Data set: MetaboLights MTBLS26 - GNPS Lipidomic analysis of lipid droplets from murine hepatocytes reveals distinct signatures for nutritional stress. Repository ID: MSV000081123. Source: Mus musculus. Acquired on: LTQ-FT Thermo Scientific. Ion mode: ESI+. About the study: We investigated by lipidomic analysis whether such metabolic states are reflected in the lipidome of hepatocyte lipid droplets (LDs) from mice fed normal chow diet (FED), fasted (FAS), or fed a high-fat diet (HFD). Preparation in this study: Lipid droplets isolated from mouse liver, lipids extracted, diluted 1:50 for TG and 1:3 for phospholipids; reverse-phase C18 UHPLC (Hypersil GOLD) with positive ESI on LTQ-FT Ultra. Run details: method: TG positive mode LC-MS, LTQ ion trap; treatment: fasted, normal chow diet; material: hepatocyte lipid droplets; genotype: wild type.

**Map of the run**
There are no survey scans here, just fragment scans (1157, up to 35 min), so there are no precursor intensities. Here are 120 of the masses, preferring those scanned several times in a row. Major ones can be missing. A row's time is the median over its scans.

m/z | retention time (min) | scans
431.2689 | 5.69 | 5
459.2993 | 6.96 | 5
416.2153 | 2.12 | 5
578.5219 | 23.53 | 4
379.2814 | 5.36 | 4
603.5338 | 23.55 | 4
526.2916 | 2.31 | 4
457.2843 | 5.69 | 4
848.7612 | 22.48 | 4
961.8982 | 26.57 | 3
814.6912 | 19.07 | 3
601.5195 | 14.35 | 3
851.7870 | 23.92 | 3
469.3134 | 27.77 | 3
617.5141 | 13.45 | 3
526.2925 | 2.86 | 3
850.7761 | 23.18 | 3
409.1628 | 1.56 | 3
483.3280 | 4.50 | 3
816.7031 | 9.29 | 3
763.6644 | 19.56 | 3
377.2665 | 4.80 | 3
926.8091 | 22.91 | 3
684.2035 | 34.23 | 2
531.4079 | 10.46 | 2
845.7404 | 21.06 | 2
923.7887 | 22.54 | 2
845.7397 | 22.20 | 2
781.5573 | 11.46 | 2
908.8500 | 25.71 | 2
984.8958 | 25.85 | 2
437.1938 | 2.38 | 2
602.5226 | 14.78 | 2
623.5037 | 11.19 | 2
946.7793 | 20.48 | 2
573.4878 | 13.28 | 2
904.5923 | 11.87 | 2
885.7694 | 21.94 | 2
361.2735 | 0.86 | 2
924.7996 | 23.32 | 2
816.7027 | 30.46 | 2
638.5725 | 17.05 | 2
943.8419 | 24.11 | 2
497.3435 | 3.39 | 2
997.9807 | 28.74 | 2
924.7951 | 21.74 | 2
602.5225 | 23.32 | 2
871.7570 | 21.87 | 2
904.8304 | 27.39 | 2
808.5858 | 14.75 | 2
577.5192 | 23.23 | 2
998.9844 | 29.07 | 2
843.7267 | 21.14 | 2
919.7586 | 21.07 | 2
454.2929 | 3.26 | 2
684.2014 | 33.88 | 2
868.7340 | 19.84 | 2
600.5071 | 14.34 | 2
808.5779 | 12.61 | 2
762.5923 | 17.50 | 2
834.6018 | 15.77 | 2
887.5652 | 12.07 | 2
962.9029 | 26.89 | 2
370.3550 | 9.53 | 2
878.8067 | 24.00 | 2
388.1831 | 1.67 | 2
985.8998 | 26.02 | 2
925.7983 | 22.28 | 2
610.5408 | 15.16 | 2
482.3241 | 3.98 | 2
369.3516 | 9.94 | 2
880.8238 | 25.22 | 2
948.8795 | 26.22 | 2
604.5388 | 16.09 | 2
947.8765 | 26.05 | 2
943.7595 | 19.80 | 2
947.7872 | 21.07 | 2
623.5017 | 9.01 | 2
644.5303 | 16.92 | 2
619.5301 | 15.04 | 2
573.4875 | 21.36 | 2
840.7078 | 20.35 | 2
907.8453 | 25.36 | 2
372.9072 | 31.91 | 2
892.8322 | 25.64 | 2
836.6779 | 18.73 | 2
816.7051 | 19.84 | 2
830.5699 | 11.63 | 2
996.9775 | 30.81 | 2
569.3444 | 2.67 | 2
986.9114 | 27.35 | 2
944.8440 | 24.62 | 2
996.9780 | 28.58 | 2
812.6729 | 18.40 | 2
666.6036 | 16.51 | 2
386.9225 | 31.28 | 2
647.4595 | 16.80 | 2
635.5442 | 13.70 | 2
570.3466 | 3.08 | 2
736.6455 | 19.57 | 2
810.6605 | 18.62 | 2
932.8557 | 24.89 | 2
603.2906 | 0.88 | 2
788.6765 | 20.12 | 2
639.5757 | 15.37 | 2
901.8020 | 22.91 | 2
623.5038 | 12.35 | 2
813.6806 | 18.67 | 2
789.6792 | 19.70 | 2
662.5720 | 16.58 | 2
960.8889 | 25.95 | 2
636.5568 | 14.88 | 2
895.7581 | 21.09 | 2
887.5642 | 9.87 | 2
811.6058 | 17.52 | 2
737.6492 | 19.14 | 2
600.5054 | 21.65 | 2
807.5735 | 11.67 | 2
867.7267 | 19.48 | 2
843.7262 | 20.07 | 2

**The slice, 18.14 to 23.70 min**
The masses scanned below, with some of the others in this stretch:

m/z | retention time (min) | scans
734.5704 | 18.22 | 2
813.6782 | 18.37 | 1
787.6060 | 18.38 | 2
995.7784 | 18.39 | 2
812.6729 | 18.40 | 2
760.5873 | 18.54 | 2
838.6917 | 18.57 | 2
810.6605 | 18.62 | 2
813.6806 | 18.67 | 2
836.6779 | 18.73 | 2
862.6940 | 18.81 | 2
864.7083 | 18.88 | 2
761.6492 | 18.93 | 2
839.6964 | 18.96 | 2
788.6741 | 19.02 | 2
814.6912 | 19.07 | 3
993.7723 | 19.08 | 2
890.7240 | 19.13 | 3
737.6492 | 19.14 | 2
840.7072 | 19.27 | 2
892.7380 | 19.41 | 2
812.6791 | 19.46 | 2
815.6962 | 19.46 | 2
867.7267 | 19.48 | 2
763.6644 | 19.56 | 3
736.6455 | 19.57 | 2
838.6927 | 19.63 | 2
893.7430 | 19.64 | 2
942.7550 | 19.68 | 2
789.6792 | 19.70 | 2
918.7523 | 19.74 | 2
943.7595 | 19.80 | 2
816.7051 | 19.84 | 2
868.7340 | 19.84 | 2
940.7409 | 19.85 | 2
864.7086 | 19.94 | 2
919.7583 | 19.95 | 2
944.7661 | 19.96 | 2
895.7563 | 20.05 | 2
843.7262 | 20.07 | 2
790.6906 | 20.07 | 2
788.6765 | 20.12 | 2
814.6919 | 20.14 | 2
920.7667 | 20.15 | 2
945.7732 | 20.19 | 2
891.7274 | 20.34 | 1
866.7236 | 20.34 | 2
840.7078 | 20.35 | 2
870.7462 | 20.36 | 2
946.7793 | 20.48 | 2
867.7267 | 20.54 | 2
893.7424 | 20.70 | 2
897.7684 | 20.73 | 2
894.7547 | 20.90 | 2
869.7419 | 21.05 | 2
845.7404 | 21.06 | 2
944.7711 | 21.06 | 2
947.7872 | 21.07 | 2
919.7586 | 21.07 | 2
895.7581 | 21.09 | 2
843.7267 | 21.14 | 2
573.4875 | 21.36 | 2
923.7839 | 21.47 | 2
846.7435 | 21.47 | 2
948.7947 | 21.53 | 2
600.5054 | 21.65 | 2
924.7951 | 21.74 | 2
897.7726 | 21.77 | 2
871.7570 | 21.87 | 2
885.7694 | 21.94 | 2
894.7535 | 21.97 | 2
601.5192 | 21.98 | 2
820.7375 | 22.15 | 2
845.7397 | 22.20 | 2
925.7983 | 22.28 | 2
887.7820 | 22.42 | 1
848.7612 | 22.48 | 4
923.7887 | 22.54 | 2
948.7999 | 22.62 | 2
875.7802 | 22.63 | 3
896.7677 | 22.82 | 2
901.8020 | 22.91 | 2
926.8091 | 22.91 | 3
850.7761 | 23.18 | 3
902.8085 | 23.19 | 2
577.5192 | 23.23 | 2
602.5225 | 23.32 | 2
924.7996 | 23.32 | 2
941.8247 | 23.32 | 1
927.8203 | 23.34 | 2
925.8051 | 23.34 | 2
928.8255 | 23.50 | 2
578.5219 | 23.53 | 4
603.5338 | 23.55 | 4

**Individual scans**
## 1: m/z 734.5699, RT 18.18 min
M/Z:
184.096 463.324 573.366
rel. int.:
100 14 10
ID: Tentative composition C40H81NO8P+. Estimated probability 0.78.
Annotated peaks:
- m/z 184.096 C9H14NO3+

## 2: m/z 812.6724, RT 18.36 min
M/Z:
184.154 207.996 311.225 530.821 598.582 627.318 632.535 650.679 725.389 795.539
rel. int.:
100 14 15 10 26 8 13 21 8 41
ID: Tentative composition C51H90NO6+. A better scan would help confirm this. Much of the strong signal is not assigned to this ion.

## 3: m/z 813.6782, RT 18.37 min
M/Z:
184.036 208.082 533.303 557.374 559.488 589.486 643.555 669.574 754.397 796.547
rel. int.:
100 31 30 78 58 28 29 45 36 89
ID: Tentative composition C51H90NO6+. The selected precursor is its M+1 isotope peak. Estimated probability 0.51.

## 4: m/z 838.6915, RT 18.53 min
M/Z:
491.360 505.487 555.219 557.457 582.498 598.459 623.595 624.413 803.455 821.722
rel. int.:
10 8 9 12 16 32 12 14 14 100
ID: Tentative composition C53H92NO6+.

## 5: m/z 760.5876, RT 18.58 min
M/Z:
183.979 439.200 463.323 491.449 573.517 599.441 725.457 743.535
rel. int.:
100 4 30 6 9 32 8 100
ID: Tentative composition C42H83NO8P+. Estimated probability 0.61.
Annotated peaks:
- m/z 491.449 C32H59O3+
- m/z 599.441 C34H64O6P+

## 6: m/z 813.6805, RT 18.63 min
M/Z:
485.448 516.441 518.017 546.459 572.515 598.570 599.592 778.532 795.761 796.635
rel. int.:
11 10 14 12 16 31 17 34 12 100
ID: Tentative composition C51H90NO6+. The selected precursor is its M+1 isotope peak.

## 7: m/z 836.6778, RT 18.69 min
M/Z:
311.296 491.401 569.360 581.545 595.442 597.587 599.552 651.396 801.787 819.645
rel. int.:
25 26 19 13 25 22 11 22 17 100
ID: Tentative composition C51H91NNaO6+. Another ion of the same compound would help confirm this. Estimated probability 0.56.
Annotated peaks:
- m/z 311.296 C20H39O2+
- m/z 581.545 C37H73O4+
- m/z 597.587 C38H77O4+
- m/z 819.645 C51H88NaO6+

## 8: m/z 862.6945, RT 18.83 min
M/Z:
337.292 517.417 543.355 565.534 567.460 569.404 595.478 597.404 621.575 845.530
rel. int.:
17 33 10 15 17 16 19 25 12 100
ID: Tentative composition C55H92NO6+. Estimated probability 0.57.
Annotated peaks:
- m/z 337.292 C25H37+
- m/z 565.534 C40H69O+
- m/z 567.460 C34H63O6+

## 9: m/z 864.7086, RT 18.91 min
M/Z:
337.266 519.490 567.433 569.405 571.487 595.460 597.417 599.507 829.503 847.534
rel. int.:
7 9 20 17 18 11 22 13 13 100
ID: Tentative composition C55H94NO6+. Much of the strong signal is not assigned to this ion.

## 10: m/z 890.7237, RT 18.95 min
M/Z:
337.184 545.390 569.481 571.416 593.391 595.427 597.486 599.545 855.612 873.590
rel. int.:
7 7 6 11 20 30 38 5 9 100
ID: Tentative composition C57H96NO6+. Much of the strong signal is not assigned to this ion.

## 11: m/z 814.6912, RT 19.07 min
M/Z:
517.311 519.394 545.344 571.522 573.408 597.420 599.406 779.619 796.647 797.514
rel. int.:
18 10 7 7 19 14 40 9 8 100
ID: Tentative composition C51H92NO6+. Much of the strong signal is not assigned to this ion.

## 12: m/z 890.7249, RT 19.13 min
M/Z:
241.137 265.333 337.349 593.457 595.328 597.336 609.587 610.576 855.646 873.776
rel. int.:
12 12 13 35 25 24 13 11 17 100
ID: Tentative composition C57H96NO6+. Much of the strong signal is not assigned to this ion.

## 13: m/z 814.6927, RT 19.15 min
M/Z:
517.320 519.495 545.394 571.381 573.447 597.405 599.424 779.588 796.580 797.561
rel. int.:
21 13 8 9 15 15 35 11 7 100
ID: Tentative composition C51H92NO6+. Much of the strong signal is not assigned to this ion.

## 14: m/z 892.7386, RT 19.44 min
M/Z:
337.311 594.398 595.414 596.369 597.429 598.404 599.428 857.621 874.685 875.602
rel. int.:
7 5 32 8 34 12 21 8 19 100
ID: Tentative composition C57H98NO6+. Much of the strong signal is not assigned to this ion.

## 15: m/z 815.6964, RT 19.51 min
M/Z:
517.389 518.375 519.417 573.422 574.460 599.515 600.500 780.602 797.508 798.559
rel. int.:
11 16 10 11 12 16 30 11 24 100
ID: Tentative composition C47H96N2O6P+. A better scan would help confirm this. Much of the strong signal is not assigned to this ion.

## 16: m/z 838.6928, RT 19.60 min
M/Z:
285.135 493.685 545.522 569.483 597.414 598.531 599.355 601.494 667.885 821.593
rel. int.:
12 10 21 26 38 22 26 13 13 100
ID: Tentative composition C53H92NO6+. A better scan would help confirm this. Much of the strong signal is not assigned to this ion.

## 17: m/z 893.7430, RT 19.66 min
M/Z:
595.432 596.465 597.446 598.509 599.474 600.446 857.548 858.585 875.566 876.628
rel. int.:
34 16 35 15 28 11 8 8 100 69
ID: Tentative composition C57H98NO6+. The selected precursor is its M+1 isotope peak.

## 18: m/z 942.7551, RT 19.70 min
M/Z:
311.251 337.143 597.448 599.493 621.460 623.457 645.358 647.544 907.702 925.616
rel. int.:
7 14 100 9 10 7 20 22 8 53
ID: Tentative composition C61H100NO6+.
Annotated peaks:
- m/z 337.143 C21H21O4+
- m/z 597.448 C38H61O5+
- m/z 647.544 C44H71O3+

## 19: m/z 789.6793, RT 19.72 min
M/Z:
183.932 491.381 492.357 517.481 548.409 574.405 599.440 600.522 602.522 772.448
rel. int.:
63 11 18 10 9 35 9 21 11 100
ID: Tentative composition C49H90NO6+. The selected precursor is its M+1 isotope peak.

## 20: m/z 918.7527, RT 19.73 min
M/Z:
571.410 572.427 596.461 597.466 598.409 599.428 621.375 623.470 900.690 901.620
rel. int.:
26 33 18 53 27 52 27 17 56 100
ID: Tentative composition C59H100NO6+. Much of the strong signal is not assigned to this ion.

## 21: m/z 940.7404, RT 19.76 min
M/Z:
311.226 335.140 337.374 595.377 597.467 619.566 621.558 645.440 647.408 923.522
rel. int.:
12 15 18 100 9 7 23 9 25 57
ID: Tentative composition C59H99NNaO6+. Another ion of the same compound would help confirm this. Much of the strong signal is not assigned to this ion.

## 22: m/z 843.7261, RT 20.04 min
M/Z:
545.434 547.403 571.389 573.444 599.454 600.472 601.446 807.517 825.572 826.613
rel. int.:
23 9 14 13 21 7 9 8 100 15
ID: Tentative composition C53H96NO6+. The selected precursor is its M+1 isotope peak.

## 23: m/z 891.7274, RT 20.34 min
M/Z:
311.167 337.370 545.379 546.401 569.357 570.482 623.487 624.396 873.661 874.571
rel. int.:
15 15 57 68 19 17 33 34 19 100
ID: Tentative composition C57H96NO6+. The selected precursor is its M+1 isotope peak. Estimated probability 0.60.

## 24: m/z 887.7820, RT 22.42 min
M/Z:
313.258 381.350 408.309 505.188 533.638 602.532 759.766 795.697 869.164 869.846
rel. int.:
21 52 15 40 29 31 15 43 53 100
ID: Tentative composition C55H103N2O6+. Another ion of the same compound would help confirm this. Much of the strong signal is not assigned to this ion.

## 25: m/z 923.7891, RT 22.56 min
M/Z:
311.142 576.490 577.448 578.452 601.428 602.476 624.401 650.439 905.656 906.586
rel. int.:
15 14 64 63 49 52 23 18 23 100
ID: Tentative composition C59H104NO6+. The selected precursor is its M+1 isotope peak. Estimated probability 0.71.

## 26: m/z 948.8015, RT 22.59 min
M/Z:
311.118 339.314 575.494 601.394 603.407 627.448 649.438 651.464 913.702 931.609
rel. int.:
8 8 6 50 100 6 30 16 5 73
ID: Tentative composition C61H106NO6+. Much of the strong signal is not assigned to this ion.

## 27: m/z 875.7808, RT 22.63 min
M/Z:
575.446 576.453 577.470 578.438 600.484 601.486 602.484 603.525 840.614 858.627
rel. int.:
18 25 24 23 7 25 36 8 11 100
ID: Tentative composition C55H104NO6+. The selected precursor is its M+1 isotope peak.

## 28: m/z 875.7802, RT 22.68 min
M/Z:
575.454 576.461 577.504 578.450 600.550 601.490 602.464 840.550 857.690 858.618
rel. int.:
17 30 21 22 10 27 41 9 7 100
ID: Tentative composition C55H104NO6+. The selected precursor is its M+1 isotope peak.

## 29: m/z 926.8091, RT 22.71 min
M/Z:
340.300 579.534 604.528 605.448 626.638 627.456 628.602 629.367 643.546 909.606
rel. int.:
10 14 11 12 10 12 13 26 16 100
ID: Tentative composition C59H108NO6+. A better scan would help confirm this. Much of the strong signal is not assigned to this ion.

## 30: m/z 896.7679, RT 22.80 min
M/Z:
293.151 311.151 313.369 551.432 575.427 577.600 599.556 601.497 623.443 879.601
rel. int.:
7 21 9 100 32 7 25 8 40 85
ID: Tentative composition C57H102NO6+.
Annotated peaks:
- m/z 293.151 C20H21O2+
- m/z 311.151 C16H23O6+
- m/z 551.432 C33H59O6+
- m/z 575.427 C35H59O6+
- m/z 599.556 C37H75O5+

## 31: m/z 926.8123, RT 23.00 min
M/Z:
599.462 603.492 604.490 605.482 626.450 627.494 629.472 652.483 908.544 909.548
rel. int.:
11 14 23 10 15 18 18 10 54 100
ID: Tentative composition C59H108NO6+. Much of the strong signal is not assigned to this ion.

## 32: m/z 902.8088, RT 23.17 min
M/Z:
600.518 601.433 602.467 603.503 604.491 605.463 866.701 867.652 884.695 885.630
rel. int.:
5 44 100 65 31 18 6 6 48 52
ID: The ion is C57H108NO6+. A better scan would help confirm this. Much of the strong signal is not assigned to this ion.

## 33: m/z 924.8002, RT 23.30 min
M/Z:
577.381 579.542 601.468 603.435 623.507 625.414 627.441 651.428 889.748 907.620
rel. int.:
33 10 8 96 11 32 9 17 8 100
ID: Tentative composition C59H106NO6+. Much of the strong signal is not assigned to this ion.

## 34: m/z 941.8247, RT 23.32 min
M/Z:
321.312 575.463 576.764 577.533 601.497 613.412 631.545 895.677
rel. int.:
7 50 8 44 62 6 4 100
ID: Tentative composition C59H109N2O6+. Another ion of the same compound would help confirm this. Estimated probability 0.63.
Annotated peaks:
- m/z 575.463 C36H63O5+
- m/z 601.497 C37H65N2O4+
- m/z 631.545 C39H71N2O4+

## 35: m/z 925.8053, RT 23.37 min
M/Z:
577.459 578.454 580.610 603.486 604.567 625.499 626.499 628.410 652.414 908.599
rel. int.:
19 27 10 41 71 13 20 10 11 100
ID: Tentative composition C59H106NO6+. The selected precursor is its M+1 isotope peak.

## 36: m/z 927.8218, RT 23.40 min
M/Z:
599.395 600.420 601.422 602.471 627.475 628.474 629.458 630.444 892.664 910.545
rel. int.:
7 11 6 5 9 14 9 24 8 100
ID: Tentative composition C59H108NO6+. The selected precursor is its M+1 isotope peak.

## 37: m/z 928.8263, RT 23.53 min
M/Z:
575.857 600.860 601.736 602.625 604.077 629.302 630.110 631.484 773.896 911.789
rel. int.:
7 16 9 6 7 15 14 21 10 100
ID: Tentative composition C59H110NO6+. A better scan would help confirm this.

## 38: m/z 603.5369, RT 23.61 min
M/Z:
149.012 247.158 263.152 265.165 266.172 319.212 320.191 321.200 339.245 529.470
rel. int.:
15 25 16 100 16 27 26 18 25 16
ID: Tentative composition C39H71O4+. A better scan would help confirm this. Much of the strong signal is not assigned to this ion.

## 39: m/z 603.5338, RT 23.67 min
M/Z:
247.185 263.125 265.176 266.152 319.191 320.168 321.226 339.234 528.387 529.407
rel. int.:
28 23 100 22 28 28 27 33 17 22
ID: Tentative composition C39H71O4+. A better scan would help confirm this. Much of the strong signal is not assigned to this ion.

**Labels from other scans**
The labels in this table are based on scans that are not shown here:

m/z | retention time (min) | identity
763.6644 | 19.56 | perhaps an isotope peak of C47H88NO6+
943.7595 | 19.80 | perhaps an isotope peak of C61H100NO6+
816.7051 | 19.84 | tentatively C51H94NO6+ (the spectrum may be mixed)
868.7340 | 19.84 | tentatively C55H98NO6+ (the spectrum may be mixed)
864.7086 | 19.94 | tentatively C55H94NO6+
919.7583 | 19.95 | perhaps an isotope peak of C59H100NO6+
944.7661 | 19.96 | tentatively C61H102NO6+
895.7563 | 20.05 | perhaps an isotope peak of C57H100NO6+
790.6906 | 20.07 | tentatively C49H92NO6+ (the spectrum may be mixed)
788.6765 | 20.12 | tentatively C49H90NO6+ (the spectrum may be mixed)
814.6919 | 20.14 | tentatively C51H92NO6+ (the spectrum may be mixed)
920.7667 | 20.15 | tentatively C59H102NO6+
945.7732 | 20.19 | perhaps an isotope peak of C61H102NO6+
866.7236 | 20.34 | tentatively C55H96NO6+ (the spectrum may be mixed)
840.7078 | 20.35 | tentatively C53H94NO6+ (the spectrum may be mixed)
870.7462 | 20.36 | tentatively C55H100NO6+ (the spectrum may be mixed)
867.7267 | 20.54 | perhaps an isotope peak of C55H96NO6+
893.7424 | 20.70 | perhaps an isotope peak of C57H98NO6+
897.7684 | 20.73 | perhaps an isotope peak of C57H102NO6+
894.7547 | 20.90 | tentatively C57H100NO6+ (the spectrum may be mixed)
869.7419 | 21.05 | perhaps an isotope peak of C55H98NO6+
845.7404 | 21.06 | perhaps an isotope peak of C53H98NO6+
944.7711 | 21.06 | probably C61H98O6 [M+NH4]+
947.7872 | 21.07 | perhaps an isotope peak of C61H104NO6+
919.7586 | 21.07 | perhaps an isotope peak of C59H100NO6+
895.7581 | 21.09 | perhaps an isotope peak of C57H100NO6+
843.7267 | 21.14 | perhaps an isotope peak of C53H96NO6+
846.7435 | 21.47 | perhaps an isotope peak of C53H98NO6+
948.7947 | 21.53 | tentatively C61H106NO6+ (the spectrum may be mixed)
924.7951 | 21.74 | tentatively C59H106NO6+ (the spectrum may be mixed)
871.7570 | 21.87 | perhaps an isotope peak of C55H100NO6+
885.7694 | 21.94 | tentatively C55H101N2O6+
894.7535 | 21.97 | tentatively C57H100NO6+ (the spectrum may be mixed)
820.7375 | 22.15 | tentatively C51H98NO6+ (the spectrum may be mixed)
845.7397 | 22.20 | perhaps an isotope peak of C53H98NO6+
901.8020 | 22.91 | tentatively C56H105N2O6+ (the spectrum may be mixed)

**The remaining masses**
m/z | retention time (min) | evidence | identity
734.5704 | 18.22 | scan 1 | tentatively C40H81NO8P+
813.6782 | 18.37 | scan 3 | perhaps an isotope peak of C51H90NO6+
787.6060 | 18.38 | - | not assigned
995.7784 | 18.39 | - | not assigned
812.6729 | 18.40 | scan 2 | tentatively C51H90NO6+ (the spectrum may be mixed)
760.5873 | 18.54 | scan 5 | tentatively C42H83NO8P+
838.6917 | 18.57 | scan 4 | tentatively C53H92NO6+
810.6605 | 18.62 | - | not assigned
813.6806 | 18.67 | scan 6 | perhaps an isotope peak of C51H90NO6+
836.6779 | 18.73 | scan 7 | tentatively C51H91NNaO6+
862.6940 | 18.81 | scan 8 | tentatively C55H92NO6+
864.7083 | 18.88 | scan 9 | tentatively C55H94NO6+ (the spectrum may be mixed)
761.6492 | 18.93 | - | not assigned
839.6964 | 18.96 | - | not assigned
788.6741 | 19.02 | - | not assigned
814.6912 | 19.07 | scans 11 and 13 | tentatively C51H92NO6+ (the spectrum may be mixed)
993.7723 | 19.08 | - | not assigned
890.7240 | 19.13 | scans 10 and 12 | tentatively C57H96NO6+ (the spectrum may be mixed)
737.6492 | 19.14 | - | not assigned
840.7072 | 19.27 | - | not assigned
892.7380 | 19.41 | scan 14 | tentatively C57H98NO6+ (the spectrum may be mixed)
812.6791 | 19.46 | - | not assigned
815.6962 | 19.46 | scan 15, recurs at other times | tentatively C47H96N2O6P+ (the spectrum may be mixed) (perhaps background, or a peak's tail)
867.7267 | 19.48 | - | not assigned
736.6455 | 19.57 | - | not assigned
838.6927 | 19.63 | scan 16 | tentatively C53H92NO6+ (the spectrum may be mixed)
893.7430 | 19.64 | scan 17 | perhaps an isotope peak of C57H98NO6+
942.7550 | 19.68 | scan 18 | tentatively C61H100NO6+
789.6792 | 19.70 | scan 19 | perhaps an isotope peak of C49H90NO6+
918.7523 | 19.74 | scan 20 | tentatively C59H100NO6+ (the spectrum may be mixed)
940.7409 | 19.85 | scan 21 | tentatively C59H99NNaO6+ (the spectrum may be mixed)
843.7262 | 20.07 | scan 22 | perhaps an isotope peak of C53H96NO6+
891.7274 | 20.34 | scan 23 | perhaps an isotope peak of C57H96NO6+
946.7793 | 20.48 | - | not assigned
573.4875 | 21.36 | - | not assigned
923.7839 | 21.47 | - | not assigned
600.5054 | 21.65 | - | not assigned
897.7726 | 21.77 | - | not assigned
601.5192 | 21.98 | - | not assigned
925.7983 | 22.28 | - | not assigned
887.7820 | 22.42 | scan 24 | tentatively C55H103N2O6+ (the spectrum may be mixed)
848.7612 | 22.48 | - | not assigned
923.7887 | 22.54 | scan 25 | perhaps an isotope peak of C59H104NO6+
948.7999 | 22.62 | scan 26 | tentatively C61H106NO6+ (the spectrum may be mixed)
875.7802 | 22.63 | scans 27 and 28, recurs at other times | perhaps an isotope peak of C55H104NO6+ (perhaps background, or a peak's tail)
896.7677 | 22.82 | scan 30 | tentatively C57H102NO6+
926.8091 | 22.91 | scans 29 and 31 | tentatively C59H108NO6+ (the spectrum may be mixed)
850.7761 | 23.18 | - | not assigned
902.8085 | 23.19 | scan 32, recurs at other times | probably C57H108NO6+ (the spectrum may be mixed) (perhaps background, or a peak's tail)
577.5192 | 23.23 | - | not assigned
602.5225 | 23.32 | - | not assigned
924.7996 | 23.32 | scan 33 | tentatively C59H106NO6+ (the spectrum may be mixed)
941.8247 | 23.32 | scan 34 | tentatively C59H109N2O6+
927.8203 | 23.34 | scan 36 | perhaps an isotope peak of C59H108NO6+
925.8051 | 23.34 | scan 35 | perhaps an isotope peak of C59H106NO6+
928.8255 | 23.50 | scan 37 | tentatively C59H110NO6+
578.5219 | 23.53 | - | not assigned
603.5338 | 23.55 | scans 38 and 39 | tentatively C39H71O4+ (the spectrum may be mixed)